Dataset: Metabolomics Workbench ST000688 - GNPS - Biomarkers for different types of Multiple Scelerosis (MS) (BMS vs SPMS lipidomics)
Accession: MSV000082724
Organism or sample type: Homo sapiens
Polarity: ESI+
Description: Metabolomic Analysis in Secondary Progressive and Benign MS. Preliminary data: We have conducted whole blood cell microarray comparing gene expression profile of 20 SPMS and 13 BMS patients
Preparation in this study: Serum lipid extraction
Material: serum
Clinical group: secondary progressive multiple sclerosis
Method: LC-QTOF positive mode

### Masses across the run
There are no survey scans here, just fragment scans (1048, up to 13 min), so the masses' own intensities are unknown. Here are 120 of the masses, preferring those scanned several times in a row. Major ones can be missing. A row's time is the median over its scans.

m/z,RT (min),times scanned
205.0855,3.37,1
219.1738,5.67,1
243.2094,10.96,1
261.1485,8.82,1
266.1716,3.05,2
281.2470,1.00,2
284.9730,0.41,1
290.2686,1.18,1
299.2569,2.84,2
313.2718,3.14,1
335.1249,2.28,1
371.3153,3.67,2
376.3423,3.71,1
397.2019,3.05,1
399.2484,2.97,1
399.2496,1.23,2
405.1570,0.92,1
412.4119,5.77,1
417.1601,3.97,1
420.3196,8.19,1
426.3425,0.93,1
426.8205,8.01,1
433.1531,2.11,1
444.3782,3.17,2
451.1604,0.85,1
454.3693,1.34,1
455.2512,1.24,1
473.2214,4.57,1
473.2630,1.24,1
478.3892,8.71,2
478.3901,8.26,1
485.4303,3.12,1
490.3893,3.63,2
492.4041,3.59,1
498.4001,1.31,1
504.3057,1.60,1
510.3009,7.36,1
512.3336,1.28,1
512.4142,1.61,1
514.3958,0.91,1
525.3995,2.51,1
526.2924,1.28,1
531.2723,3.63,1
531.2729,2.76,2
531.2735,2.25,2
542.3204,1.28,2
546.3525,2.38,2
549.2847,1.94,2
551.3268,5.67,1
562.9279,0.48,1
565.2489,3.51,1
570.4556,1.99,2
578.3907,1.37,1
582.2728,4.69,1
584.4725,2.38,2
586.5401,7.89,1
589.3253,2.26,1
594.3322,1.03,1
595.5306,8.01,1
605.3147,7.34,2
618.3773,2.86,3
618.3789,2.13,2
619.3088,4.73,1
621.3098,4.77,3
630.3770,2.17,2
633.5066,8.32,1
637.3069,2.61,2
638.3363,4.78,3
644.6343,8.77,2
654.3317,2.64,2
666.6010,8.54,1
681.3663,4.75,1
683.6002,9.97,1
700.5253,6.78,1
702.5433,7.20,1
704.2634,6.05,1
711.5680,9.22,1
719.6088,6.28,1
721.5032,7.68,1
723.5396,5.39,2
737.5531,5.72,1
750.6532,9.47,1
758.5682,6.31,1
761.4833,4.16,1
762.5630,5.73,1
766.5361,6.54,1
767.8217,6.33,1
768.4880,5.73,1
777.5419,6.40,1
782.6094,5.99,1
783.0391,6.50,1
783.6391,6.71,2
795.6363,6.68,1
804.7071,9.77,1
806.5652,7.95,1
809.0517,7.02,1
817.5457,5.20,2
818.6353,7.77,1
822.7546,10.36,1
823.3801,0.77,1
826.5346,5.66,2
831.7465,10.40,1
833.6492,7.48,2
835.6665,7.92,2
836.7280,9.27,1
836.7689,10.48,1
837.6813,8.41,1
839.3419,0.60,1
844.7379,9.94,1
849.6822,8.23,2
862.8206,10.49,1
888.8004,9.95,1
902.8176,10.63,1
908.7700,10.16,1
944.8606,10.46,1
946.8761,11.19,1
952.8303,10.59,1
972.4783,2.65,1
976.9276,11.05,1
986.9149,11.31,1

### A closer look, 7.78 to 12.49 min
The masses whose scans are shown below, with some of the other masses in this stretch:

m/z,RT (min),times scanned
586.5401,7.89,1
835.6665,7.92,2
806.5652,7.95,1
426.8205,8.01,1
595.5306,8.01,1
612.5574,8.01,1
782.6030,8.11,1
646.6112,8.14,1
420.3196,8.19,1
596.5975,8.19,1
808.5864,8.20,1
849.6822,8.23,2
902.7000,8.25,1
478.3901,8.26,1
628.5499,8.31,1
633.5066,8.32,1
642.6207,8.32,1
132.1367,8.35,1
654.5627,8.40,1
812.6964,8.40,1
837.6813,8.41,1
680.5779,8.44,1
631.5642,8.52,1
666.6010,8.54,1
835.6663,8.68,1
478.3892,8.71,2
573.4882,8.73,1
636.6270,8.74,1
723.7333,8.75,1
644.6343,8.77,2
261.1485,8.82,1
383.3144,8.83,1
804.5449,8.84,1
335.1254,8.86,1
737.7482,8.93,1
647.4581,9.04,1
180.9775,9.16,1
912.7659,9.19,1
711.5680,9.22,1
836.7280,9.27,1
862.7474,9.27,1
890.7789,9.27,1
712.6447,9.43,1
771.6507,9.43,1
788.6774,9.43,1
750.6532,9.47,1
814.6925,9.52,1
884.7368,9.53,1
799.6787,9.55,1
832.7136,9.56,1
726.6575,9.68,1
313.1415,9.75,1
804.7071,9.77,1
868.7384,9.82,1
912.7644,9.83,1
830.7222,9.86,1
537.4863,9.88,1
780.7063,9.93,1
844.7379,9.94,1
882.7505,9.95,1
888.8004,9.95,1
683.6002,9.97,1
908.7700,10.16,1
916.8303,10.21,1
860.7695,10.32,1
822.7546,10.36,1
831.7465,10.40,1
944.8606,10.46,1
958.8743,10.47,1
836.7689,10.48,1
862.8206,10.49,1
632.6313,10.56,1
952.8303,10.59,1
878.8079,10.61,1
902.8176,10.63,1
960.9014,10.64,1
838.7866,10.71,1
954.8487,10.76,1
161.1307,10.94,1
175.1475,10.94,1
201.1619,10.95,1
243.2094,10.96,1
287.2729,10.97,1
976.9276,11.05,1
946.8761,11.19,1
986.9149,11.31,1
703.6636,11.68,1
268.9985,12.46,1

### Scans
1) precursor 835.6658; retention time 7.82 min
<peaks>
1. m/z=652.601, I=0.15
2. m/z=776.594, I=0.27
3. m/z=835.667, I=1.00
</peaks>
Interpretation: Precursor loses C3H9N to 776.594. Likely the lipid SM 42:2;O2 (C47H93N2O6P, [M+Na]+).

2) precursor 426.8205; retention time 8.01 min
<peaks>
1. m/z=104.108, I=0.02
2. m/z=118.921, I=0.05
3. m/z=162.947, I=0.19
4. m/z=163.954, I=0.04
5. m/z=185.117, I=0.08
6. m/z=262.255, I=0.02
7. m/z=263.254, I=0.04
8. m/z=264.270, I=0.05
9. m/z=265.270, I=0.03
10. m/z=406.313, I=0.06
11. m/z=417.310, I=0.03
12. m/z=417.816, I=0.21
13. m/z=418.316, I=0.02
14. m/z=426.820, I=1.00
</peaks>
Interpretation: Small ions: 104.108 C5H14NO+.

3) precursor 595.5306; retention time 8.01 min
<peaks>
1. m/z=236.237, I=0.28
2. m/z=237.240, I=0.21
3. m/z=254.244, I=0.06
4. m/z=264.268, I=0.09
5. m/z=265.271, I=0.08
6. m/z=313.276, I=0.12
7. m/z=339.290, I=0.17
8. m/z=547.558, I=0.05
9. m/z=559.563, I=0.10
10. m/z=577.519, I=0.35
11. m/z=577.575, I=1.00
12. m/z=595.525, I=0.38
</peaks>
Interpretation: Precursor loses H2O to 577.519. Fragments: 577.519 C37H69O4+, 339.290 C21H39O3+. Best ion formula, uncertain: C37H71O5+. Some main peaks are unassigned, so the spectrum may be mixed.

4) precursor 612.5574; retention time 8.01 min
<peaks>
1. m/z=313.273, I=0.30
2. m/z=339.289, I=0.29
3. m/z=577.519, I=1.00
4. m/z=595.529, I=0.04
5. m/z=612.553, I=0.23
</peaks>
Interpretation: Fragment formulas: 577.519 C37H69O4+, 313.273 C19H37O3+. diacylglycerol; DG 16:0_18:1; C37H70O5; [M+NH4]+.

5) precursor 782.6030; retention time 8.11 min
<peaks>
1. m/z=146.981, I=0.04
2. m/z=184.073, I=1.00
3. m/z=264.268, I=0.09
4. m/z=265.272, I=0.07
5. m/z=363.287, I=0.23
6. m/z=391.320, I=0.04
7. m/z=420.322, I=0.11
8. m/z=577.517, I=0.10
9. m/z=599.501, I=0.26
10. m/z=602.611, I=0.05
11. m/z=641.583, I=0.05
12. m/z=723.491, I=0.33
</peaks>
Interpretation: Fragments: 599.501 C39H67O4+, 577.517 C37H69O4+, 420.322 C22H47NO4P+, 363.287 C23H39O3+, 264.268 C18H34N+, 184.073 C5H15NO4P+. Best ion formula, uncertain: C45H85NO7P+.

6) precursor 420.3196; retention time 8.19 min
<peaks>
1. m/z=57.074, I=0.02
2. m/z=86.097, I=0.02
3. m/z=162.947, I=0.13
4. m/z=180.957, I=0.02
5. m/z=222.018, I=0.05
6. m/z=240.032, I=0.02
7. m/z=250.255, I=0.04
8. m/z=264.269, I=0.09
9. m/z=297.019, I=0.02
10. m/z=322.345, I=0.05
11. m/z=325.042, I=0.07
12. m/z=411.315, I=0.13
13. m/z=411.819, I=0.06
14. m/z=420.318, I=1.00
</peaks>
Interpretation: Precursor loses H3PO4 to 322.345. Small ions: 86.097 C5H12N+.

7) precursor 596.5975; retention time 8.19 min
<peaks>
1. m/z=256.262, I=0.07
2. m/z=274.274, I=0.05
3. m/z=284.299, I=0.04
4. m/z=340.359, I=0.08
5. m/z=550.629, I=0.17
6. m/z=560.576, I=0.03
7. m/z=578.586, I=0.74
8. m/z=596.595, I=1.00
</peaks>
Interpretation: Precursor loses H2O to 578.586. Assigned product ions: 578.586 C38H76NO2+, 560.576 C38H74NO+, 340.359 C22H46NO+, 274.274 C16H36NO2+. Likely the lipid Cer 38:0;O2 (C38H77NO3, [M+H]+).

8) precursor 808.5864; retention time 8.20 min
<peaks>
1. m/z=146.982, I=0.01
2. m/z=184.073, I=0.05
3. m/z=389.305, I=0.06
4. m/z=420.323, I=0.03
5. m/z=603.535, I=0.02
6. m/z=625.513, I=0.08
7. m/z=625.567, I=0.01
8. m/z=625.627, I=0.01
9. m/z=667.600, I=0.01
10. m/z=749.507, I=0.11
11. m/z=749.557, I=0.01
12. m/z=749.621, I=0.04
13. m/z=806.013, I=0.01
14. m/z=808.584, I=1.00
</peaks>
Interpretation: Fragment formulas: 749.507 C41H75NaO8P+, 667.600 C43H80NaO3+, 625.627 C42H82NaO+. Best ion formula, uncertain: C44H84NNaO8P+.

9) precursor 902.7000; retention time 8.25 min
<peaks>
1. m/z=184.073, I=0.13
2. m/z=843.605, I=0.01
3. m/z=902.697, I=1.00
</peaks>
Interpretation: A weak lead: PC O-46:7, C54H96NO7P, [M+H]+.

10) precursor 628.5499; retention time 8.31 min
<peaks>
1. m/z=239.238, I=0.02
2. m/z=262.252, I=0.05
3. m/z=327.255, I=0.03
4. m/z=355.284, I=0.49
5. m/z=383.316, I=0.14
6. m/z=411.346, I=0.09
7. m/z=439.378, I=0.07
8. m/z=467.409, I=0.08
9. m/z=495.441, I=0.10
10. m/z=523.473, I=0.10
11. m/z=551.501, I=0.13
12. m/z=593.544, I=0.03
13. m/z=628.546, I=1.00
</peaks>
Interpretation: Fragment formulas: 383.316 C23H43O4+, 355.284 C21H39O4+. triacylglycerol; TG 34:0; C37H70O6; [M+NH4]+.

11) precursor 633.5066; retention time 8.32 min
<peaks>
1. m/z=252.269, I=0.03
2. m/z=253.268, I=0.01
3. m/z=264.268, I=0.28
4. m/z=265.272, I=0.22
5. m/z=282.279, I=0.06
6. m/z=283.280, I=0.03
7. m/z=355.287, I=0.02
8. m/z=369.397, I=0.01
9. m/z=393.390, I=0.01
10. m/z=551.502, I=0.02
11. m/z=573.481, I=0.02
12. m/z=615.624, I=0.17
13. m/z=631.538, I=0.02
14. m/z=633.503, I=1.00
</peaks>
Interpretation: Comes out with scan 10, and together they fit one molecule, C37H70O6, as [M+NH4]+ there and [M+Na]+ here. That would make the ion C37H70NaO6+.

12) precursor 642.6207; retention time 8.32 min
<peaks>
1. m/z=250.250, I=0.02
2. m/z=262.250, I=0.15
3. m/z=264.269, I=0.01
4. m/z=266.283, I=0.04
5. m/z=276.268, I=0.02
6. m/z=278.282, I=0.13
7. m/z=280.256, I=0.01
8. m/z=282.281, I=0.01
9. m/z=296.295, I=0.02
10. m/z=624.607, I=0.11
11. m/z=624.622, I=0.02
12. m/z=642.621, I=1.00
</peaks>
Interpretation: Precursor loses H2O to 624.607. Fragments: 624.607 C43H78NO+, 278.282 C19H36N+. Ion formula C43H80NO2+; adduct and structure open.

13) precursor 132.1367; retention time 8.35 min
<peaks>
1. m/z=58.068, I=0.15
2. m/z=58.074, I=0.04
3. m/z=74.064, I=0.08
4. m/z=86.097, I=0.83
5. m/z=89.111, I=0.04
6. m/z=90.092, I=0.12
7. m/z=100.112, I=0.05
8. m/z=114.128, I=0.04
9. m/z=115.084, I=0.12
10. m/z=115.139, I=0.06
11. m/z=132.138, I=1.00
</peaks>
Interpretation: Small ions: 100.112 C6H14N+, 86.097 C5H12N+.

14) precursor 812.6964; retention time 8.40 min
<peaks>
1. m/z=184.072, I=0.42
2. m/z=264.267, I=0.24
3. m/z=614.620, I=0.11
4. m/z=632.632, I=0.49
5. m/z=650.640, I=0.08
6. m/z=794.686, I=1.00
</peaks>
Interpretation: Precursor loses H2O to 794.686, C6H12O6 to 632.632.

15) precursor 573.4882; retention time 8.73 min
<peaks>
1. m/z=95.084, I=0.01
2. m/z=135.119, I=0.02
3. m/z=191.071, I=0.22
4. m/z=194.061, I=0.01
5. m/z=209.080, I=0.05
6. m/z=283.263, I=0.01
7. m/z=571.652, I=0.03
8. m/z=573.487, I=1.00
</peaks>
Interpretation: Fragments: 283.263 C18H35O2+, 209.080 C11H13O4+, 191.071 C11H11O3+. Best ion formula, uncertain: C37H65O4+.

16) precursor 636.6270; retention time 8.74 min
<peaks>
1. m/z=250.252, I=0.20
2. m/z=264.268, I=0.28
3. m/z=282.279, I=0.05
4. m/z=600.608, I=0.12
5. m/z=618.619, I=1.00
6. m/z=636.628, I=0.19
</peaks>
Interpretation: Precursor loses H2O to 618.619, 2 H2O to 600.608. Fragments: 618.619 C41H80NO2+, 264.268 C18H34N+, 250.252 C17H32N+. A weak lead: Cer 41:1;O2, C41H81NO3, [M+H]+.

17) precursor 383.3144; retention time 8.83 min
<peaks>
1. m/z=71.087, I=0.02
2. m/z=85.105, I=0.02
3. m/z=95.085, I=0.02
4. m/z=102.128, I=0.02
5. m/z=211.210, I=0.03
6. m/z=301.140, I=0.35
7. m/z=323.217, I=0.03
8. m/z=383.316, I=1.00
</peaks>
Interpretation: Best ion formula, uncertain: C23H43O4+. Possibly formed in the source.

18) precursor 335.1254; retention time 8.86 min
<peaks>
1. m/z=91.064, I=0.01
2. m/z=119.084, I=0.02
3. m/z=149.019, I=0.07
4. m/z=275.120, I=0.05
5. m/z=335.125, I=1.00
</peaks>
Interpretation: Ion formula C19H20NaO4+; adduct and structure open. Another ion of the same compound would help confirm this.

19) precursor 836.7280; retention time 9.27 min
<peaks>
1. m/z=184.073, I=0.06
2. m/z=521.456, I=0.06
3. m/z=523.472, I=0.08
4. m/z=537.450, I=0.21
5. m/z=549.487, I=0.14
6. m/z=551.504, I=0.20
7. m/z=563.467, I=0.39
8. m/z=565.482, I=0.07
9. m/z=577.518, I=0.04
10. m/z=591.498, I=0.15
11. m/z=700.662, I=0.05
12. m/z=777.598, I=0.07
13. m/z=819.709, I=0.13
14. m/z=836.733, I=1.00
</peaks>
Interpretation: Assigned ions: 563.467 C35H63O5+, 537.450 C33H61O5+. Ion C51H98NO7+, likely [M+NH4]+ of C51H94O7; structure open. Likely class: Glycerolipids.

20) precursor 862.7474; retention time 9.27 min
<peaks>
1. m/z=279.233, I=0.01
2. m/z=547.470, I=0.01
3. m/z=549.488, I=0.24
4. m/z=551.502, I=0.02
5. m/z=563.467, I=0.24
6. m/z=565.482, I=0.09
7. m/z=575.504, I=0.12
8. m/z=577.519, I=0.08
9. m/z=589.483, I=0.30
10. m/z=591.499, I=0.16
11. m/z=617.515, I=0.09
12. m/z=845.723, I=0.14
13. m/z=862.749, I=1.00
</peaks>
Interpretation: Precursor loses NH3 to 845.723. Assigned product ions: 589.483 C37H65O5+, 549.488 C35H65O4+. Ion C53H100NO7+, likely [M+NH4]+ of C53H96O7; structure open.

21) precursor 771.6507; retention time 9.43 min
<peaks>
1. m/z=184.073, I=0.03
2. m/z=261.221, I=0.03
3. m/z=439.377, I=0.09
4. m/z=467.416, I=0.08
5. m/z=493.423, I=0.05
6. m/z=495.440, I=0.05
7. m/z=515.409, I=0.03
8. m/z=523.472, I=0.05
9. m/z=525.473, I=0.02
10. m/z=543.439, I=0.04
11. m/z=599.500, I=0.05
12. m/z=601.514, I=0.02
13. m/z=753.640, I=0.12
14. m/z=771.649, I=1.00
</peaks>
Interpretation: Precursor loses H2O to 753.640. Assigned ions: 753.640 C49H85O5+, 599.500 C39H67O4+, 523.472 C33H63O4+, 495.440 C31H59O4+, 493.423 C31H57O4+, 439.377 C27H51O4+. Ion C49H87O6+, likely [M+H]+ of C49H86O6; structure open.

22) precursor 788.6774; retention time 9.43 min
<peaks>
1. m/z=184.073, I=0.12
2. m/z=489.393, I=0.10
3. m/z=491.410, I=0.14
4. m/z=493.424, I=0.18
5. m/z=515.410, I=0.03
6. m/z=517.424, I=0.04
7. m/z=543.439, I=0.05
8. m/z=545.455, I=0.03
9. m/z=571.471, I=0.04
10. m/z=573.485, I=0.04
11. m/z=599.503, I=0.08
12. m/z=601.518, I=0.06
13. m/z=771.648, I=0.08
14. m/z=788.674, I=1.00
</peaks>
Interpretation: Comes out with scan 21, and together they fit one molecule, C49H86O6, as [M+H]+ there and [M+NH4]+ here. triacylglycerol; TG 46:4; C49H86O6; [M+NH4]+. Sum composition; the individual chains are not resolved.

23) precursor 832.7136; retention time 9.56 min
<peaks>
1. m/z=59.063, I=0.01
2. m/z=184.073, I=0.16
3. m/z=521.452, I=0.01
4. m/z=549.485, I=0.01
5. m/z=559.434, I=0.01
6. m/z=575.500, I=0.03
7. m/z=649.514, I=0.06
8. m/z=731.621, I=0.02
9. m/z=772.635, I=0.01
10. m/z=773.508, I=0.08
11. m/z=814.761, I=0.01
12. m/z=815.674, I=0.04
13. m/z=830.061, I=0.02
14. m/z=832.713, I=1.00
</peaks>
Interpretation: Peaks explained: 649.514 C36H74O7P+, 184.073 C5H15NO4P+. ether phosphatidylcholine; PC O-40:0; C48H98NO7P; [M+H]+.

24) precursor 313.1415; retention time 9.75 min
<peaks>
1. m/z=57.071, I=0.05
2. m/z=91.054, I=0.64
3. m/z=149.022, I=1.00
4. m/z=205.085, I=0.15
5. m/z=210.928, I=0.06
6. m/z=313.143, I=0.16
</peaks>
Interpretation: Assigned product ions: 205.085 C12H13O3+, 149.022 C8H5O3+, 91.054 C7H7+. [M+H]+ of C19H20O4; a weak lead is Benzyl butyl phthalate, CCCCOC(=O)c1ccccc1C(=O)OCc1ccccc1 or something close to it. Likely class: Benzene and substituted derivatives.

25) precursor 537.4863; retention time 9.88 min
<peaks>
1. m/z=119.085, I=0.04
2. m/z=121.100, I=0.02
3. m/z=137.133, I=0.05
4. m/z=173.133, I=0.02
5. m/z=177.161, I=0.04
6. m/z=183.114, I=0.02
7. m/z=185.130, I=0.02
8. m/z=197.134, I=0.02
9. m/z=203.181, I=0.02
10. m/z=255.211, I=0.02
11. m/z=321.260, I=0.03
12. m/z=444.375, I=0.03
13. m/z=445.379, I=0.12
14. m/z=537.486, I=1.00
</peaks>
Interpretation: Small ions: 173.133 C13H17+, 137.133 C10H17+, 119.085 C9H11+.

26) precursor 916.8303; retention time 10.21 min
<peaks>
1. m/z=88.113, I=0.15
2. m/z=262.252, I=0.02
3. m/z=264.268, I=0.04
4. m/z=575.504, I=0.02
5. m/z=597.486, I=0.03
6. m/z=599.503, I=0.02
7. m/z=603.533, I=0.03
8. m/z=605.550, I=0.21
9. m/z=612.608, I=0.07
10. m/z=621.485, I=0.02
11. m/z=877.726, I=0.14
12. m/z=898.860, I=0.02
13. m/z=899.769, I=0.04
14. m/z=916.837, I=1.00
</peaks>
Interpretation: Assigned product ions: 612.608 C42H78NO+, 605.550 C39H73O4+. Best ion formula, uncertain: C58H110NO6+.

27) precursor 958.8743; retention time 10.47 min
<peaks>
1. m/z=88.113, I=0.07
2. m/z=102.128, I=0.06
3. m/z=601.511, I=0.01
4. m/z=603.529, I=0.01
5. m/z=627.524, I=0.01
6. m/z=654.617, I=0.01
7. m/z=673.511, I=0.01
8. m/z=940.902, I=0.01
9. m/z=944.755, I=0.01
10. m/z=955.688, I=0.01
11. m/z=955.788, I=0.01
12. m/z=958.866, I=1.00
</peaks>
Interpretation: Small ions: 102.128 C6H16N+, 88.113 C5H14N+.

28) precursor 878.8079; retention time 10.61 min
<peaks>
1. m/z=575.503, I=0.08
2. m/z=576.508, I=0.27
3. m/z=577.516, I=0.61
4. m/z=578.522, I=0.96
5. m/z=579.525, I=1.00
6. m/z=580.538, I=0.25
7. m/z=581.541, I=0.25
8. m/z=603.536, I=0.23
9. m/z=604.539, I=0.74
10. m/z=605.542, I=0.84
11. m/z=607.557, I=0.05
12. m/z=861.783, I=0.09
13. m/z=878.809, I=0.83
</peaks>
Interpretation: Ion formula C55H106NO6+; adduct and structure open. Likely class: Glycerolipids. The selected precursor is its M+2 isotope peak.

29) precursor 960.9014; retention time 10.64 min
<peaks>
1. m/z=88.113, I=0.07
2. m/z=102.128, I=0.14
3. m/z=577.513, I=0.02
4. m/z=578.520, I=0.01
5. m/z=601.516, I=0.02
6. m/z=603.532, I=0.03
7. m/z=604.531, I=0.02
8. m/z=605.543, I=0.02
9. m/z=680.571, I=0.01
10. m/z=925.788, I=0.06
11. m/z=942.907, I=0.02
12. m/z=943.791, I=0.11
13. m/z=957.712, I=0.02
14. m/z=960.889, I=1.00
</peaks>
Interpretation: Best ion formula, uncertain: C61H118NO6+. This scan alone may not settle the call.

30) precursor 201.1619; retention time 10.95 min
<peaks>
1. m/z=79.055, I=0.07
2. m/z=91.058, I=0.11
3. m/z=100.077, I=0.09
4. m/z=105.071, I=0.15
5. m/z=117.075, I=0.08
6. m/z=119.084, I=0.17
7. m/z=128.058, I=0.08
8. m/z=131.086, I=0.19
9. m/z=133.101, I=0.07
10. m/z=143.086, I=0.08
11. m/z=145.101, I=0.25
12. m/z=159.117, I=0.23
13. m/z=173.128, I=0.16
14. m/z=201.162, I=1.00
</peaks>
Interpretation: Precursor loses C4H8 to 145.101. Ion formula C15H21+; adduct and structure open. This scan alone may not settle the call.

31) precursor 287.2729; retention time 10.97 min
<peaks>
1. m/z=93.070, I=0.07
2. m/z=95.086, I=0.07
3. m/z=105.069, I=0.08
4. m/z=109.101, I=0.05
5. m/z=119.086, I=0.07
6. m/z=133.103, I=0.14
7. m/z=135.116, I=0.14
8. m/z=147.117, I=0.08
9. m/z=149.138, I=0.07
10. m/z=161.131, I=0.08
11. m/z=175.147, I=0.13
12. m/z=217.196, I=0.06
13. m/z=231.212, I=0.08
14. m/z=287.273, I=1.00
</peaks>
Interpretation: Precursor loses C4H8 to 231.212. Assigned product ions: 175.147 C13H19+, 147.117 C11H15+, 135.116 C10H15+, 105.069 C8H9+. Ion formula C21H35+; adduct and structure open.

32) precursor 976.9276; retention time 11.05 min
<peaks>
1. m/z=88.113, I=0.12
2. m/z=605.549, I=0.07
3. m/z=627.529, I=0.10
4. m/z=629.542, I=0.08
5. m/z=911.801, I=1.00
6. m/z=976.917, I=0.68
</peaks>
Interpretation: Best ion formula, uncertain: C62H122NO6+.

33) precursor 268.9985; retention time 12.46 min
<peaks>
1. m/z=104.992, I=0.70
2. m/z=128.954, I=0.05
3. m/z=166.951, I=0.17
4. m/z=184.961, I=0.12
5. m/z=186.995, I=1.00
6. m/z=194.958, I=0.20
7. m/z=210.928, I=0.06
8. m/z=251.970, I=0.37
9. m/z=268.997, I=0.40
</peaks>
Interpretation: Candidate ion formulas, none certain: C8H5N4O5S+ 0.11.

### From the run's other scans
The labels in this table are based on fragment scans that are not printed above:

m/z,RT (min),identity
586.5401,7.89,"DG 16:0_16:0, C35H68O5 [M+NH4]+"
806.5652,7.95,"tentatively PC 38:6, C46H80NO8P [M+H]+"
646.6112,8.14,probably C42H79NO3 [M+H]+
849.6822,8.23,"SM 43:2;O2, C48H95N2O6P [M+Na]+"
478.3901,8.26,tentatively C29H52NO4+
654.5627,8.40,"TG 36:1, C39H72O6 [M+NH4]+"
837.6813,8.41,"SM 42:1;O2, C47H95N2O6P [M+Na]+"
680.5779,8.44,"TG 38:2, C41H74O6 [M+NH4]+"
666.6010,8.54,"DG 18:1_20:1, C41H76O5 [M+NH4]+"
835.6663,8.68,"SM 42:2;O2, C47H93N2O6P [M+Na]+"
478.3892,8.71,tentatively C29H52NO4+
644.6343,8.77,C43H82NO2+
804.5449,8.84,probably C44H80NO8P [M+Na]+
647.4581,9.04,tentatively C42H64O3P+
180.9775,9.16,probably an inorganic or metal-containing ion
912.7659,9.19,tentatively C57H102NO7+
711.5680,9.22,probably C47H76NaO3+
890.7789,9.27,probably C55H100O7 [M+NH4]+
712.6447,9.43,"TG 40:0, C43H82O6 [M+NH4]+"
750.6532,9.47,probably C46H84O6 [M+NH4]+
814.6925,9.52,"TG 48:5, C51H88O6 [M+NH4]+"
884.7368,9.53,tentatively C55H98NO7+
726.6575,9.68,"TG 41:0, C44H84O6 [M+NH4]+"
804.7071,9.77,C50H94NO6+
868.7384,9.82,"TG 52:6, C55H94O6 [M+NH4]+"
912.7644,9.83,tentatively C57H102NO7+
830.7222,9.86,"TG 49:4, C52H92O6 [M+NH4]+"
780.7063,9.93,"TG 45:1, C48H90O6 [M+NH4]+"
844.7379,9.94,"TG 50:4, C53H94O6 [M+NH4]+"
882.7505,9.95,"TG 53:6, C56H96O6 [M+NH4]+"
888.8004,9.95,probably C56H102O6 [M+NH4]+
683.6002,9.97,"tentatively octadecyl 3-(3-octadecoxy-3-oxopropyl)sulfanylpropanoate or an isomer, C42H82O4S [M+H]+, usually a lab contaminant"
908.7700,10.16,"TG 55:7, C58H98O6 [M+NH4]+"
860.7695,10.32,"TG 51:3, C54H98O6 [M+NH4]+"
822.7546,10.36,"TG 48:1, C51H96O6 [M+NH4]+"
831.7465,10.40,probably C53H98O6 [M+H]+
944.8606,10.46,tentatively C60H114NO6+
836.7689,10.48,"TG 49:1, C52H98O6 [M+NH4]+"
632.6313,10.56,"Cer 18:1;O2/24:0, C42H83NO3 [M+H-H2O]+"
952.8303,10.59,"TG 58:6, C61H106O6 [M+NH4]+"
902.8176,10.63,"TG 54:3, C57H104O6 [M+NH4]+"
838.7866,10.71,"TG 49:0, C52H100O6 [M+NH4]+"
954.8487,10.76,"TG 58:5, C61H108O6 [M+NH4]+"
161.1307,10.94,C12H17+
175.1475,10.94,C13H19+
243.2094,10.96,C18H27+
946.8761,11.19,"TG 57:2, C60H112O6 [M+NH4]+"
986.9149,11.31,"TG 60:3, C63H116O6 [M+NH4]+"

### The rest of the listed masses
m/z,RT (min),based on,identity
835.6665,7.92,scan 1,"likely SM 42:2;O2, C47H93N2O6P [M+Na]+"
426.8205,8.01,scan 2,no label
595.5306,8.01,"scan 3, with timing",probably [M+H]+ of the molecule that gives 612.5574 (DG 16:0_18:1)
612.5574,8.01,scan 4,"DG 16:0_18:1, C37H70O5 [M+NH4]+"
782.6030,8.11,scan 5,tentatively C45H85NO7P+
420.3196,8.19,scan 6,no label
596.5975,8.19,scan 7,"likely Cer 38:0;O2, C38H77NO3 [M+H]+"
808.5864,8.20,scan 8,tentatively C44H84NNaO8P+
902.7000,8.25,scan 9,"tentatively PC O-46:7, C54H96NO7P [M+H]+"
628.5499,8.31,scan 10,"TG 34:0, C37H70O6 [M+NH4]+"
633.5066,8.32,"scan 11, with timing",probably [M+Na]+ of the molecule that gives 628.5499 (TG 34:0)
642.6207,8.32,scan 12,C43H80NO2+
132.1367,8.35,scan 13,no label
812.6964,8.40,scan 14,no label
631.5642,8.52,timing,probably [M+H-H2O]+ of the molecule that gives 666.6010 (DG 18:1_20:1)
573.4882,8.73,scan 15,tentatively C37H65O4+
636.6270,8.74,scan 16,"tentatively Cer 41:1;O2, C41H81NO3 [M+H]+"
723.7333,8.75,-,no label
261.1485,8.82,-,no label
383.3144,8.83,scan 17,tentatively C23H43O4+
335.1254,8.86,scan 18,probably C19H20NaO4+
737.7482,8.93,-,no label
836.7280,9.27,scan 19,probably C51H94O7 [M+NH4]+
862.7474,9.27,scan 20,probably C53H96O7 [M+NH4]+
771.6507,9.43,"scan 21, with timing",probably [M+H]+ of the molecule that gives 788.6774 (TG 46:4)
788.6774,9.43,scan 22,"TG 46:4, C49H86O6 [M+NH4]+"
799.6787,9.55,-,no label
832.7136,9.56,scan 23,"PC O-40:0, C48H98NO7P [M+H]+"
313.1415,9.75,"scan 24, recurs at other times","tentatively Benzyl butyl phthalate or an isomer, C19H20O4 [M+H]+, usually a lab contaminant (perhaps background, or a peak's tail)"
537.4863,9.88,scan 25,no label
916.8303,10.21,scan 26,tentatively C58H110NO6+
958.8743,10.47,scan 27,no label
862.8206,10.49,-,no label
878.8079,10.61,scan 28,perhaps an isotope peak of C55H106NO6+
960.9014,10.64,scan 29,tentatively C61H118NO6+
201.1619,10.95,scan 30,probably C15H21+
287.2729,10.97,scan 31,C21H35+
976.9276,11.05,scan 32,tentatively C62H122NO6+
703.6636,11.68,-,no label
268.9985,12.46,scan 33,no label

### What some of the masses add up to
- At 8.01 min, 2 masses probably come from one molecule, DG 16:0_18:1 (C37H70O5): 612.5574 [M+NH4]+ and 595.5306 [M+H]+.
- At 8.31 min, 2 masses probably come from one molecule, TG 34:0 (C37H70O6): 628.5499 [M+NH4]+ and 633.5066 [M+Na]+.
- At 8.54 min, 2 masses probably come from one molecule, DG 18:1_20:1 (C41H76O5): 666.6010 [M+NH4]+ and 631.5642 [M+H-H2O]+.
- At 9.43 min, 2 masses probably come from one molecule, TG 46:4 (C49H86O6): 788.6774 [M+NH4]+ and 771.6507 [M+H]+.